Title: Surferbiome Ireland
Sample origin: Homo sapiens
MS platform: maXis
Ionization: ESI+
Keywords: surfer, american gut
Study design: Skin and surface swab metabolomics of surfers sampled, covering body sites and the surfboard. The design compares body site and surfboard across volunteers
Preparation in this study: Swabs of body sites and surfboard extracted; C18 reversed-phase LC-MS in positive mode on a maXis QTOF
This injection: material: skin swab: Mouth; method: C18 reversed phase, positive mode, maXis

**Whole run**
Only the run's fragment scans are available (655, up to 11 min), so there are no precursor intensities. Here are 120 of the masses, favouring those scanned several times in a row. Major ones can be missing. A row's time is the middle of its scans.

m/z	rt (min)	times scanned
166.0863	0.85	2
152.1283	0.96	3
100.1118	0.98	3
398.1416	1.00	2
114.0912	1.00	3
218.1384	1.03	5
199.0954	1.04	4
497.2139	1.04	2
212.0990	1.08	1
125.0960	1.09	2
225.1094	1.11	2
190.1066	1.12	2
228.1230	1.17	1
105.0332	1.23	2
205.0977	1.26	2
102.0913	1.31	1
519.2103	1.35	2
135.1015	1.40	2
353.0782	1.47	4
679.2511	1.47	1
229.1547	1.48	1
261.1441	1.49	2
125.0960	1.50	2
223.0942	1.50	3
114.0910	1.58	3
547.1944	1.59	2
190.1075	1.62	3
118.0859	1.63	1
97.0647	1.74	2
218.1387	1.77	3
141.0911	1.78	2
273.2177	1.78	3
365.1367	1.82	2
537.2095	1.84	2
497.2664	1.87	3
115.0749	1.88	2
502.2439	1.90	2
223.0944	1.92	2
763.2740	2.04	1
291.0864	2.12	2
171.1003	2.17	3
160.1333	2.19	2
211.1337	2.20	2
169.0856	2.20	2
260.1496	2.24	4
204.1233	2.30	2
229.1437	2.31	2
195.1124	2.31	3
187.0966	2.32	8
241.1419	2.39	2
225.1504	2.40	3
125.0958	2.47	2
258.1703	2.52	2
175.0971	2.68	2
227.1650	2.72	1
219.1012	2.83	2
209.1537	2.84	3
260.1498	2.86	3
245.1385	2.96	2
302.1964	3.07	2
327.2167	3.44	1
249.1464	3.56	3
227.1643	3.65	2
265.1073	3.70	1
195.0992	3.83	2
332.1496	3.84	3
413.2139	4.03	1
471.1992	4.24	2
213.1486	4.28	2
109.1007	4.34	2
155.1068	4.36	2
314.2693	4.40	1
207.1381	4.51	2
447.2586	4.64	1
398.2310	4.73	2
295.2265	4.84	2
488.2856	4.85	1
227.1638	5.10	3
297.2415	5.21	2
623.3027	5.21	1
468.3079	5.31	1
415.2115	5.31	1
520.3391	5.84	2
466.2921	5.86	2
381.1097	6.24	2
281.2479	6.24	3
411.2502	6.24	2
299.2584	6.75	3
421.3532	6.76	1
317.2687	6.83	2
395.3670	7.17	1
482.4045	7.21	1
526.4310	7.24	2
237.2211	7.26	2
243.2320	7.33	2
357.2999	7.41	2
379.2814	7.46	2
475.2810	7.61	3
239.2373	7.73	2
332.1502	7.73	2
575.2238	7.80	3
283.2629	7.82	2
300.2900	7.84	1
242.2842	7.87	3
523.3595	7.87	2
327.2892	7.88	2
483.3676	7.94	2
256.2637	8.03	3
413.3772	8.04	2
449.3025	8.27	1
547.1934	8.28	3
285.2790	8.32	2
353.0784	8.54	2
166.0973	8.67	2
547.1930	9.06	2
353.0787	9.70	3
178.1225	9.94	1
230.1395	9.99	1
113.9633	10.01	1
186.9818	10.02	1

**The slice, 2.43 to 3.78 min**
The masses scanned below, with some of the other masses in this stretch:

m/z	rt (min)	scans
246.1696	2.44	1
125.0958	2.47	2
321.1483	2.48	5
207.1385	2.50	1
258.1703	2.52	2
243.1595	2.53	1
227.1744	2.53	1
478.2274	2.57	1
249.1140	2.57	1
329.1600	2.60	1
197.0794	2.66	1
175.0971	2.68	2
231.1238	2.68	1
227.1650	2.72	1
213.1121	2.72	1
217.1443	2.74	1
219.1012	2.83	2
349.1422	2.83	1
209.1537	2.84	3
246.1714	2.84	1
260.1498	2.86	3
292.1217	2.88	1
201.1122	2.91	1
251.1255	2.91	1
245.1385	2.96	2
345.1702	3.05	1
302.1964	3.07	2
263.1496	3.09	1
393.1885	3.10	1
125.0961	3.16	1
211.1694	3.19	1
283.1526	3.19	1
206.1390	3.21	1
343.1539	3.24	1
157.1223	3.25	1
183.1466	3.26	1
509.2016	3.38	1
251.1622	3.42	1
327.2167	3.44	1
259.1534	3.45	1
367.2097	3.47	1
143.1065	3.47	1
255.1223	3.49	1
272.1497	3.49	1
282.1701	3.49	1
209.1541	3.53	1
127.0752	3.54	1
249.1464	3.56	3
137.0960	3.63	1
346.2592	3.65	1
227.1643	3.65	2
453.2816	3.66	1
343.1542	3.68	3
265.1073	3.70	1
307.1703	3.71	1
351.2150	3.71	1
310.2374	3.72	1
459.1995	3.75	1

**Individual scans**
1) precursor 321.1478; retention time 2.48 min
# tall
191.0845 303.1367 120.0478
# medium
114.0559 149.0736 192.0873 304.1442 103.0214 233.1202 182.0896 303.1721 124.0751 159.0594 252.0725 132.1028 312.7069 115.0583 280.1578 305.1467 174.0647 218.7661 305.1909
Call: Tentative composition C13H25N2O5S+.
Annotated peaks: 303.1367 C13H23N2O4S+ (H2O lost); 233.1202 C11H21O3S+ (C2H4N2O2 lost); 191.0845 C7H15N2O2S+ (C6H10O3 lost); 159.0594 C6H11N2OS+ (C7H14O4 lost); 149.0736 C5H13N2OS+ (C8H12O4 lost); 132.1028 C6H14NO2+ (C7H11NO3S lost); 124.0751 C7H10NO+ (C6H15NO4S lost); 120.0478 C4H10NOS+; 114.0559 C5H8NO2+; 103.0214 C4H7OS+

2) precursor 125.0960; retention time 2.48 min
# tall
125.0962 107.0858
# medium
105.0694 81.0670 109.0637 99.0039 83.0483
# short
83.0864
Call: Composition C8H13O+; not identified further.
Annotated peaks: 125.0962 C8H13O+ precursor; 107.0858 C8H11+ (H2O lost); 83.0864 C6H11+ (C2H2O lost); 83.0483 C5H7O+ (C3H6 lost)

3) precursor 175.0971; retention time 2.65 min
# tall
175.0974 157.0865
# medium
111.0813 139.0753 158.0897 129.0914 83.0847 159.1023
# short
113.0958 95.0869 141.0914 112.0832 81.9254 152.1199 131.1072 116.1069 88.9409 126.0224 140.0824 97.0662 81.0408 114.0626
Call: Composition C8H15O4+; not identified further.
Annotated peaks: 175.0974 C8H15O4+ precursor; 157.0865 C8H13O3+ (H2O lost); 139.0753 C8H11O2+ (2 H2O lost); 129.0914 C7H13O2+ (CH2O2 lost); 113.0958 C7H13O+ (CH2O3 lost); 111.0813 C7H11O+ (CH2O2 + H2O lost); 83.0847 C6H11+ (C2H4O4 lost)

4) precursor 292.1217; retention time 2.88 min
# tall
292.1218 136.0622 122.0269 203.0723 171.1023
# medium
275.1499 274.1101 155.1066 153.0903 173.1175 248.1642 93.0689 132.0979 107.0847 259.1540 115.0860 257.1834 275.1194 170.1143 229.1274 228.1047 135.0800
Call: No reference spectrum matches. Formula: undetermined. Neutral losses: H2O to 274.1101, CH2O2 + H2O to 228.1047. By mass alone: 171.1023 C9H15O3+, 107.0847 C8H11+.

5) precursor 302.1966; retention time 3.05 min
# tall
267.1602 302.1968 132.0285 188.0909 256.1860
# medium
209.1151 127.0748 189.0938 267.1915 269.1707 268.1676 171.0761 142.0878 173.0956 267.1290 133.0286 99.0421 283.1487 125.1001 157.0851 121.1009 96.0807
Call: Composition C15H28NO5+; not identified further.
Annotated peaks: 302.1968 C15H28NO5+ precursor; 268.1676 C15H24O4+•; 267.1602 C15H23O4+ (H2O + NH3 lost); 188.0909 C8H14NO4+ (C7H14O lost); 173.0956 C12H13O+; 157.0851 C8H13O3+ (C7H15NO2 lost); 133.0286 C8H5O2+; 132.0285 C4H6NO4+ (C11H22O lost); 127.0748 C7H11O2+ (C8H17NO3 lost); 121.1009 C9H13+ (C6H15NO5 lost); 96.0807 C6H10N+
Candidates for C15H24O5 [M+NH4]+, with the chance of each: Dihydroartemisinin, CC1CCC2C(C)C(O)OC3OC4(C)CCC1C32OO4 24%; CC1CCC2C(C)(O)COC3OC4(C)CCC1C32OO4 8%; CC1CCC2C(C)C(O)OC3OCC4(C)CC1C32OO4 5%; not listed 63%

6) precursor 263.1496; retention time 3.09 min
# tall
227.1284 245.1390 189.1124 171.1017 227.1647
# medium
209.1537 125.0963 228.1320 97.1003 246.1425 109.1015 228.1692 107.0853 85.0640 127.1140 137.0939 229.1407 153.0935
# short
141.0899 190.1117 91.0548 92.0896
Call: Likely formula C12H22O6 ([M+H]+, ion C12H23O6+). Likely class: Hydroxy acids and derivatives.
Annotated peaks: 245.1390 C12H21O5+ (H2O lost); 227.1284 C12H19O4+ (2 H2O lost); 189.1124 C9H17O4+ (C3H6O2 lost); 171.1017 C9H15O3+ (C3H8O3 lost); 125.0963 C8H13O+ (C4H10O5 lost); 109.1015 C8H13+ (C4H10O6 lost); 107.0853 C8H11+; 97.1003 C7H13+ (C5H10O6 lost); 91.0548 C7H7+; 85.0640 C5H9O+ (C7H14O5 lost)

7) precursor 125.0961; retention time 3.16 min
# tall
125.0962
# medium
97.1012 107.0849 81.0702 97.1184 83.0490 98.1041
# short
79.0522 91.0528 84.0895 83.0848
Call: Composition C8H13O+; not identified further.
Annotated peaks: 125.0962 C8H13O+ precursor; 107.0849 C8H11+ (H2O lost); 97.1012 C7H13+ (CO lost); 83.0848 C6H11+ (C2H2O lost); 83.0490 C5H7O+ (C3H6 lost); 81.0702 C6H9+ (C2H4O lost)
Candidates for C8H12O [M+H]+, with the chance of each: 2,5,5-trimethylcyclopent-2-en-1-one, CC1=CCC(C)(C)C1=O 4%; 2,3-Dimethyl-2-cyclohexen-1-one, CC1=C(C)C(=O)CCC1 4%; 3,5-dimethylhexa-2,4-dienal, CC(C)=CC(C)=CC=O 3%; CC1=C(C=O)C(C)CC1 (in silico) 3%; not listed 86%

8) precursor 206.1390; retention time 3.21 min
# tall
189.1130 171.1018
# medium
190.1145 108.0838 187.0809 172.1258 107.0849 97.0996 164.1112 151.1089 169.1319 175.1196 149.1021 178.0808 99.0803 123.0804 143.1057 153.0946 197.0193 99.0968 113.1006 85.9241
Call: Composition C9H20NO4+; not identified further.
Annotated peaks: 189.1130 C9H17O4+ (NH3 lost); 171.1018 C9H15O3+ (H2O + NH3 lost); 143.1057 C8H15O2+ (CH5NO2 lost); 123.0804 C8H11O+; 107.0849 C8H11+; 99.0803 C6H11O+ (C3H9NO3 lost)

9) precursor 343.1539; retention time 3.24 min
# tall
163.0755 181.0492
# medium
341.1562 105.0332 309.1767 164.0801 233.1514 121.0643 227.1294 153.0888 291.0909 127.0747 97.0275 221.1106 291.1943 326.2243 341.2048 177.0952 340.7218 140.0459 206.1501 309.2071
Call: [M+H]+ of C20H22O5; probably Di(propylene glycol) dibenzoate, CC(COCC(C)OC(=O)c1ccccc1)OC(=O)c1ccccc1 or a near isomer.
Annotated peaks: 181.0492 C9H9O4+ (C11H14O lost); 163.0755 C10H11O2+ (C10H12O3 lost); 127.0747 C7H11O2+; 121.0643 C8H9O+; 105.0332 C7H5O+; 97.0275 C5H5O2+
Candidates for C20H22O5 [M+H]+, with the chance of each: Di(propylene glycol) dibenzoate, CC(COCC(C)OC(=O)c1ccccc1)OC(=O)c1ccccc1 43%; 3-(3-benzoyloxypropoxy)propyl benzoate, O=C(OCCCOCCCOC(=O)c1ccccc1)c1ccccc1 8%; 2-(2-benzoyloxypropoxy)propyl benzoate, CC(COC(=O)c1ccccc1)OCC(C)OC(=O)c1ccccc1 6%; not listed 43%

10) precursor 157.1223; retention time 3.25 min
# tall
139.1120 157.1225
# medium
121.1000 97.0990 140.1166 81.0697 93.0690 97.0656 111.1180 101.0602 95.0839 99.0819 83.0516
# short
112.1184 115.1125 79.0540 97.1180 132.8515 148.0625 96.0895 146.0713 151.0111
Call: Likely formula C9H16O2 ([M+H]+, ion C9H17O2+). This scan alone may not settle the call.
Annotated peaks: 157.1225 C9H17O2+ precursor; 139.1120 C9H15O+ (H2O lost); 115.1125 C7H15O+ (C2H2O lost); 101.0602 C5H9O2+ (C4H8 lost); 97.0656 C6H9O+ (C3H8O lost); 93.0690 C7H9+; 81.0697 C6H9+ (C3H8O2 lost); 79.0540 C6H7+
Candidates for C9H16O2 [M+H]+, with the chance of each: Delta-nonalactone, CCCCC1CCCC(=O)O1 21%; -Nonanolactone, CCCCCC1CCC(=O)O1 8%; 5-pentan-2-yloxolan-2-one, CCCC(C)C1CCC(=O)O1 5%; not listed 66%

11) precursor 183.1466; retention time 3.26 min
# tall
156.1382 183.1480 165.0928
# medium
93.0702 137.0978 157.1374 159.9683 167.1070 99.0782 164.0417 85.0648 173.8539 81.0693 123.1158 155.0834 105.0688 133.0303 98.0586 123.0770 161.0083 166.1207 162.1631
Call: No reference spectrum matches. Formula: undetermined. Neutral losses: NH3 to 166.1207. By mass alone: 81.0693 C6H9+.

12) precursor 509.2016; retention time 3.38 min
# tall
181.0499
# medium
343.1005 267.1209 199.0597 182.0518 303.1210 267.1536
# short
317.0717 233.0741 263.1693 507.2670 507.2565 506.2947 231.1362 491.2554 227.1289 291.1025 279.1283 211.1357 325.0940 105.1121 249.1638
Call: Tentative composition C25H33O11+. This scan alone may not settle the call.
Annotated peaks: 343.1005 C15H19O9+ (C10H14O2 lost); 303.1210 C17H19O5+; 199.0597 C9H11O5+; 181.0499 C9H9O4+

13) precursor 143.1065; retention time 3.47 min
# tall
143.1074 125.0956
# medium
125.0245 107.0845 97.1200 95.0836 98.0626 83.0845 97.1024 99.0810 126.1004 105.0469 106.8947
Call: Likely formula C8H14O2 ([M+H]+, ion C8H15O2+).
Annotated peaks: 143.1074 C8H15O2+ precursor; 125.0956 C8H13O+ (H2O lost); 107.0845 C8H11+ (2 H2O lost); 99.0810 C6H11O+ (C2H4O lost); 83.0845 C6H11+ (C2H4O2 lost)
Candidates for C8H14O2 [M+H]+, with the chance of each: CCCC1CCCC(=O)O1 39%; gamma-Octanolactone, CCCCC1CCC(=O)O1 11%; 4-butyl-2-methylidene-1,3-dioxolane, C=C1OCC(CCCC)O1 10%; not listed 40%

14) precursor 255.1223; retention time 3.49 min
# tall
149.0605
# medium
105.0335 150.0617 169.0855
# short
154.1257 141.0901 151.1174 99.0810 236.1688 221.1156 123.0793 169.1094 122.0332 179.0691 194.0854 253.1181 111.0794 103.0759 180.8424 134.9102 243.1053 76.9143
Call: [M+H]+ of C13H18O5; best candidate, uncertain: 2-[2-(2-hydroxyethoxy)ethoxy]ethyl benzoate, O=C(OCCOCCOCCO)c1ccccc1.
Annotated peaks: 169.0855 C9H13O3+ (C4H6O2 lost); 149.0605 C9H9O2+ (C4H10O3 lost); 141.0901 C8H13O2+ (C5H6O3 lost); 105.0335 C7H5O+ (C6H14O4 lost); 99.0810 C6H11O+ (C7H8O4 lost)
Candidates for C13H18O5 [M+H]+, with the chance of each: 2-[2-(2-hydroxyethoxy)ethoxy]ethyl benzoate, O=C(OCCOCCOCCO)c1ccccc1 55%; not listed 45%

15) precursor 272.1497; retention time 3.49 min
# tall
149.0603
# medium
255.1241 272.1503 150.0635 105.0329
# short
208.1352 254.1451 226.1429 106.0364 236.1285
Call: Elutes with scan 14, and together they fit one molecule, C13H18O5, as [M+H]+ there and [M+NH4]+ here. Likely 2-[2-(2-hydroxyethoxy)ethoxy]ethyl benzoate, O=C(OCCOCCOCCO)c1ccccc1 (C13H18O5, [M+NH4]+). Likely class: Benzene and substituted derivatives.
Annotated peaks: 272.1503 C13H22NO5+ precursor; 255.1241 C13H19O5+ (NH3 lost); 149.0603 C9H9O2+ (*CCOC(=O)c1ccccc1); 105.0329 C7H5O+ benzoyl
Candidates for C13H18O5 [M+NH4]+, with the chance of each: 2-[2-(2-hydroxyethoxy)ethoxy]ethyl benzoate, O=C(OCCOCCOCCO)c1ccccc1 72%; not listed 28%

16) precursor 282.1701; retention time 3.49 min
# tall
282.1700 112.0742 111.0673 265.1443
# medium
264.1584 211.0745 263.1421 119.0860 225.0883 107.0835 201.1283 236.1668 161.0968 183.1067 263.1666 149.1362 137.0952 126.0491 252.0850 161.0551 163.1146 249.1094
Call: Likely formula C15H23NO4 ([M+H]+, ion C15H24NO4+).

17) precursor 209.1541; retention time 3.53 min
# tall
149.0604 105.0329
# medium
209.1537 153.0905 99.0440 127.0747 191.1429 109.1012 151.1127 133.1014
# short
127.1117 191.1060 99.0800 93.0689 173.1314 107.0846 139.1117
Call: Composition C13H21O2+; not identified further. Possibly formed in the source. Much of the strong signal is not assigned to this ion.

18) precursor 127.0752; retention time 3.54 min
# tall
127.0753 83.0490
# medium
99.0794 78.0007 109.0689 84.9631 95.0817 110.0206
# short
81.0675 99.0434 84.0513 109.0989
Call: Composition C7H11O2+; not identified further. This scan alone may not settle the call.
Annotated peaks: 127.0753 C7H11O2+ precursor; 99.0794 C6H11O+ (CO lost); 99.0434 C5H7O2+ (C2H4 lost); 83.0490 C5H7O+ (C2H4O lost)

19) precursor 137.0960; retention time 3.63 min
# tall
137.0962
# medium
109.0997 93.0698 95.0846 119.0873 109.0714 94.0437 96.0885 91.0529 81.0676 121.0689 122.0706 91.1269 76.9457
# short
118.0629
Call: Tentative composition C9H13O+. This scan alone may not settle the call.

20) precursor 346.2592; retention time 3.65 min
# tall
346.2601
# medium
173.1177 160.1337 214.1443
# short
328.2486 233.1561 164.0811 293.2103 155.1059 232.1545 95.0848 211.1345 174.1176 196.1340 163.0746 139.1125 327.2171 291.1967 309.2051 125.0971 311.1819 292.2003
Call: Tentative composition C18H36NO5+.
Annotated peaks: 346.2601 C18H36NO5+ precursor; 328.2486 C18H34NO4+ (H2O lost); 293.2103 C18H29O3+ (2 H2O + NH3 lost); 232.1545 C11H22NO4+ (C7H14O lost); 214.1443 C11H20NO3+ (C7H16O2 lost); 173.1177 C9H17O3+ (C9H19NO2 lost); 163.0746 C10H11O2+; 160.1337 C8H18NO2+ (C10H18O3 lost); 155.1059 C9H15O2+ (C9H21NO3 lost); 139.1125 C9H15O+; 125.0971 C8H13O+; 95.0848 C7H11+

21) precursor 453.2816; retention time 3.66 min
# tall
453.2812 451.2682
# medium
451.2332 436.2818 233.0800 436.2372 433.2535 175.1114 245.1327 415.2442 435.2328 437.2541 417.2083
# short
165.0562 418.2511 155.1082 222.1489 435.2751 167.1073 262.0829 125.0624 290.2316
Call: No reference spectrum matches. Formula: undetermined.

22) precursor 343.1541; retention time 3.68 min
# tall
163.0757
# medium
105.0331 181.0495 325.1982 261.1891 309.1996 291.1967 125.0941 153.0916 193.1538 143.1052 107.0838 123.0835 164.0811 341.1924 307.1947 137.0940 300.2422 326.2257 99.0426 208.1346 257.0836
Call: Tentatively Di(propylene glycol) dibenzoate, CC(COCC(C)OC(=O)c1ccccc1)OC(=O)c1ccccc1 or a related isomer (C20H22O5, [M+H]+).
Annotated peaks: 181.0495 C9H9O4+ (C11H14O lost); 163.0757 C10H11O2+ (C10H12O3 lost); 153.0916 C9H13O2+ (C11H10O3 lost); 105.0331 C7H5O+
Candidates for C20H22O5 [M+H]+, with the chance of each: Di(propylene glycol) dibenzoate, CC(COCC(C)OC(=O)c1ccccc1)OC(=O)c1ccccc1 43%; 2-(2-benzoyloxypropoxy)propyl benzoate, CC(COC(=O)c1ccccc1)OCC(C)OC(=O)c1ccccc1 7%; 3-(3-benzoyloxypropoxy)propyl benzoate, O=C(OCCCOCCCOC(=O)c1ccccc1)c1ccccc1 7%; not listed 43%

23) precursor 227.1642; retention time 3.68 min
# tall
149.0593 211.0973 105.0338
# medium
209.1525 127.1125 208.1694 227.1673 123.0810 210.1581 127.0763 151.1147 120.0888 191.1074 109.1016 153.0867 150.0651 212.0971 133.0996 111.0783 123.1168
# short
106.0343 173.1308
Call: Composition C13H23O3+; not identified further. This scan alone may not settle the call. Much of the strong signal is not assigned to this ion.

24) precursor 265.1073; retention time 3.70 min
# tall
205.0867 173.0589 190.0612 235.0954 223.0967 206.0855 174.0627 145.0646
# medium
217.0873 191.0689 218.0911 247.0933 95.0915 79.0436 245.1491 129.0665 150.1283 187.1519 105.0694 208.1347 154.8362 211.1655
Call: Composition C14H17O5+; not identified further.

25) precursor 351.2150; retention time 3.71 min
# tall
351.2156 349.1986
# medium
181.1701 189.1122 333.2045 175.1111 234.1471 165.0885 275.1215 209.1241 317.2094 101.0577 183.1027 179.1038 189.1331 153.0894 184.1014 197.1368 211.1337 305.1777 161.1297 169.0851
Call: Tentative composition C18H32NaO5+. Another ion of the same compound would help confirm this.

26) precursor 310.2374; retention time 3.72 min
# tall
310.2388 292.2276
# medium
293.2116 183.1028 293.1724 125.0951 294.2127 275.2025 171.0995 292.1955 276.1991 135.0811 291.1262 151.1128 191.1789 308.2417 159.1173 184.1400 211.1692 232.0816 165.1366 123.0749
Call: Composition C18H32NO3+; not identified further.

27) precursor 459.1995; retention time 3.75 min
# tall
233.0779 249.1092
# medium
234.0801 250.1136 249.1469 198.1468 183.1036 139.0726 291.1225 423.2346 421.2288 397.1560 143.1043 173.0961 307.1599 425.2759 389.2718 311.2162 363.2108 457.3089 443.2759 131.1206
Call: Tentative composition C23H32NaO8+.
Annotated peaks: 291.1225 C16H19O5+ (C7H13NaO3 lost); 249.1092 C12H18NaO4+; 233.0779 C11H14NaO4+; 173.0961 C12H13O+; 139.0726 C6H12NaO2+

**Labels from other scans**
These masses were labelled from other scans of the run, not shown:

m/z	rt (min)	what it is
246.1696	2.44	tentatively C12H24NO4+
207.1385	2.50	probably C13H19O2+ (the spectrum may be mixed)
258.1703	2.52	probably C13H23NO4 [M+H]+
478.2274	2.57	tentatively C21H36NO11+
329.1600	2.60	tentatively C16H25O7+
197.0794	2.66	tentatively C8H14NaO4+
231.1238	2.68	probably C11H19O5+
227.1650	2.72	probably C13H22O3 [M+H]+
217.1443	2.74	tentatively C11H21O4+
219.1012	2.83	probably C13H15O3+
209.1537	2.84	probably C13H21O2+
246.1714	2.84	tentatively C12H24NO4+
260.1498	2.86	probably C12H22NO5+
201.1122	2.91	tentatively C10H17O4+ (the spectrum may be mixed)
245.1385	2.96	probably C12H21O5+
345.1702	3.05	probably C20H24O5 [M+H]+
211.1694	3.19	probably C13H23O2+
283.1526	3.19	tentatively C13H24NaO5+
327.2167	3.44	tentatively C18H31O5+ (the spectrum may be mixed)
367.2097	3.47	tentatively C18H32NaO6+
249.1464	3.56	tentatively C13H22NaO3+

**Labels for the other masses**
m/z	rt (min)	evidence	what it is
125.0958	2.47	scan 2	C8H13O+
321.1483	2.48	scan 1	tentatively C13H25N2O5S+
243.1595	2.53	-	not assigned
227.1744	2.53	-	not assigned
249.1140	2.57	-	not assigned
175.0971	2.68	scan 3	C8H15O4+
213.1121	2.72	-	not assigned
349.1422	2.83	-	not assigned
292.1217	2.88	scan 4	not assigned
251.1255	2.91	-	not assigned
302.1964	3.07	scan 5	C15H28NO5+
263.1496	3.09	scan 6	probably C12H22O6 [M+H]+
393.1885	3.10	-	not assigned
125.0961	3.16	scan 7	C8H13O+
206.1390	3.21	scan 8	C9H20NO4+
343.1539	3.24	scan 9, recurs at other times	likely Di(propylene glycol) dibenzoate or an isomer, C20H22O5 [M+H]+, usually a lab contaminant (perhaps background, or a peak's tail)
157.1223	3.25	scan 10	probably C9H16O2 [M+H]+
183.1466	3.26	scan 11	not assigned
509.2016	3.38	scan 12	tentatively C25H33O11+
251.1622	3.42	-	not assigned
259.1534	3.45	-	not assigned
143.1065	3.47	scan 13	probably C8H14O2 [M+H]+
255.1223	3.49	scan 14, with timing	probably [M+H]+ of the molecule that gives 272.1497 (likely 2-[2-(2-hydroxyethoxy)ethoxy]ethyl benzoate), usually a lab contaminant
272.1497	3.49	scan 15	likely 2-[2-(2-hydroxyethoxy)ethoxy]ethyl benzoate, C13H18O5 [M+NH4]+, usually a lab contaminant
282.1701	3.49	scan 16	probably C15H23NO4 [M+H]+
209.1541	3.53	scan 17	probably C13H21O2+ (the spectrum may be mixed)
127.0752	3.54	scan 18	probably C7H11O2+
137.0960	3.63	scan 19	tentatively C9H13O+
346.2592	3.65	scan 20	tentatively C18H36NO5+
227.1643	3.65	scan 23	probably C13H23O3+ (the spectrum may be mixed)
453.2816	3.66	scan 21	not assigned
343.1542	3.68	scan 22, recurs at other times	tentatively Di(propylene glycol) dibenzoate or an isomer, C20H22O5 [M+H]+, usually a lab contaminant (perhaps background, or a peak's tail)
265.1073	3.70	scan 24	probably C14H17O5+
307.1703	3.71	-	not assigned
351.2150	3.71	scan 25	tentatively C18H32NaO5+
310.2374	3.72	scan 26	probably C18H32NO3+
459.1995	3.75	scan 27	tentatively C23H32NaO8+

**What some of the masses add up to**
- At 3.49 min, 2 masses probably come from one molecule, likely 2-[2-(2-hydroxyethoxy)ethoxy]ethyl benzoate (C13H18O5), usually a lab contaminant: 272.1497 [M+NH4]+ and 255.1223 [M+H]+.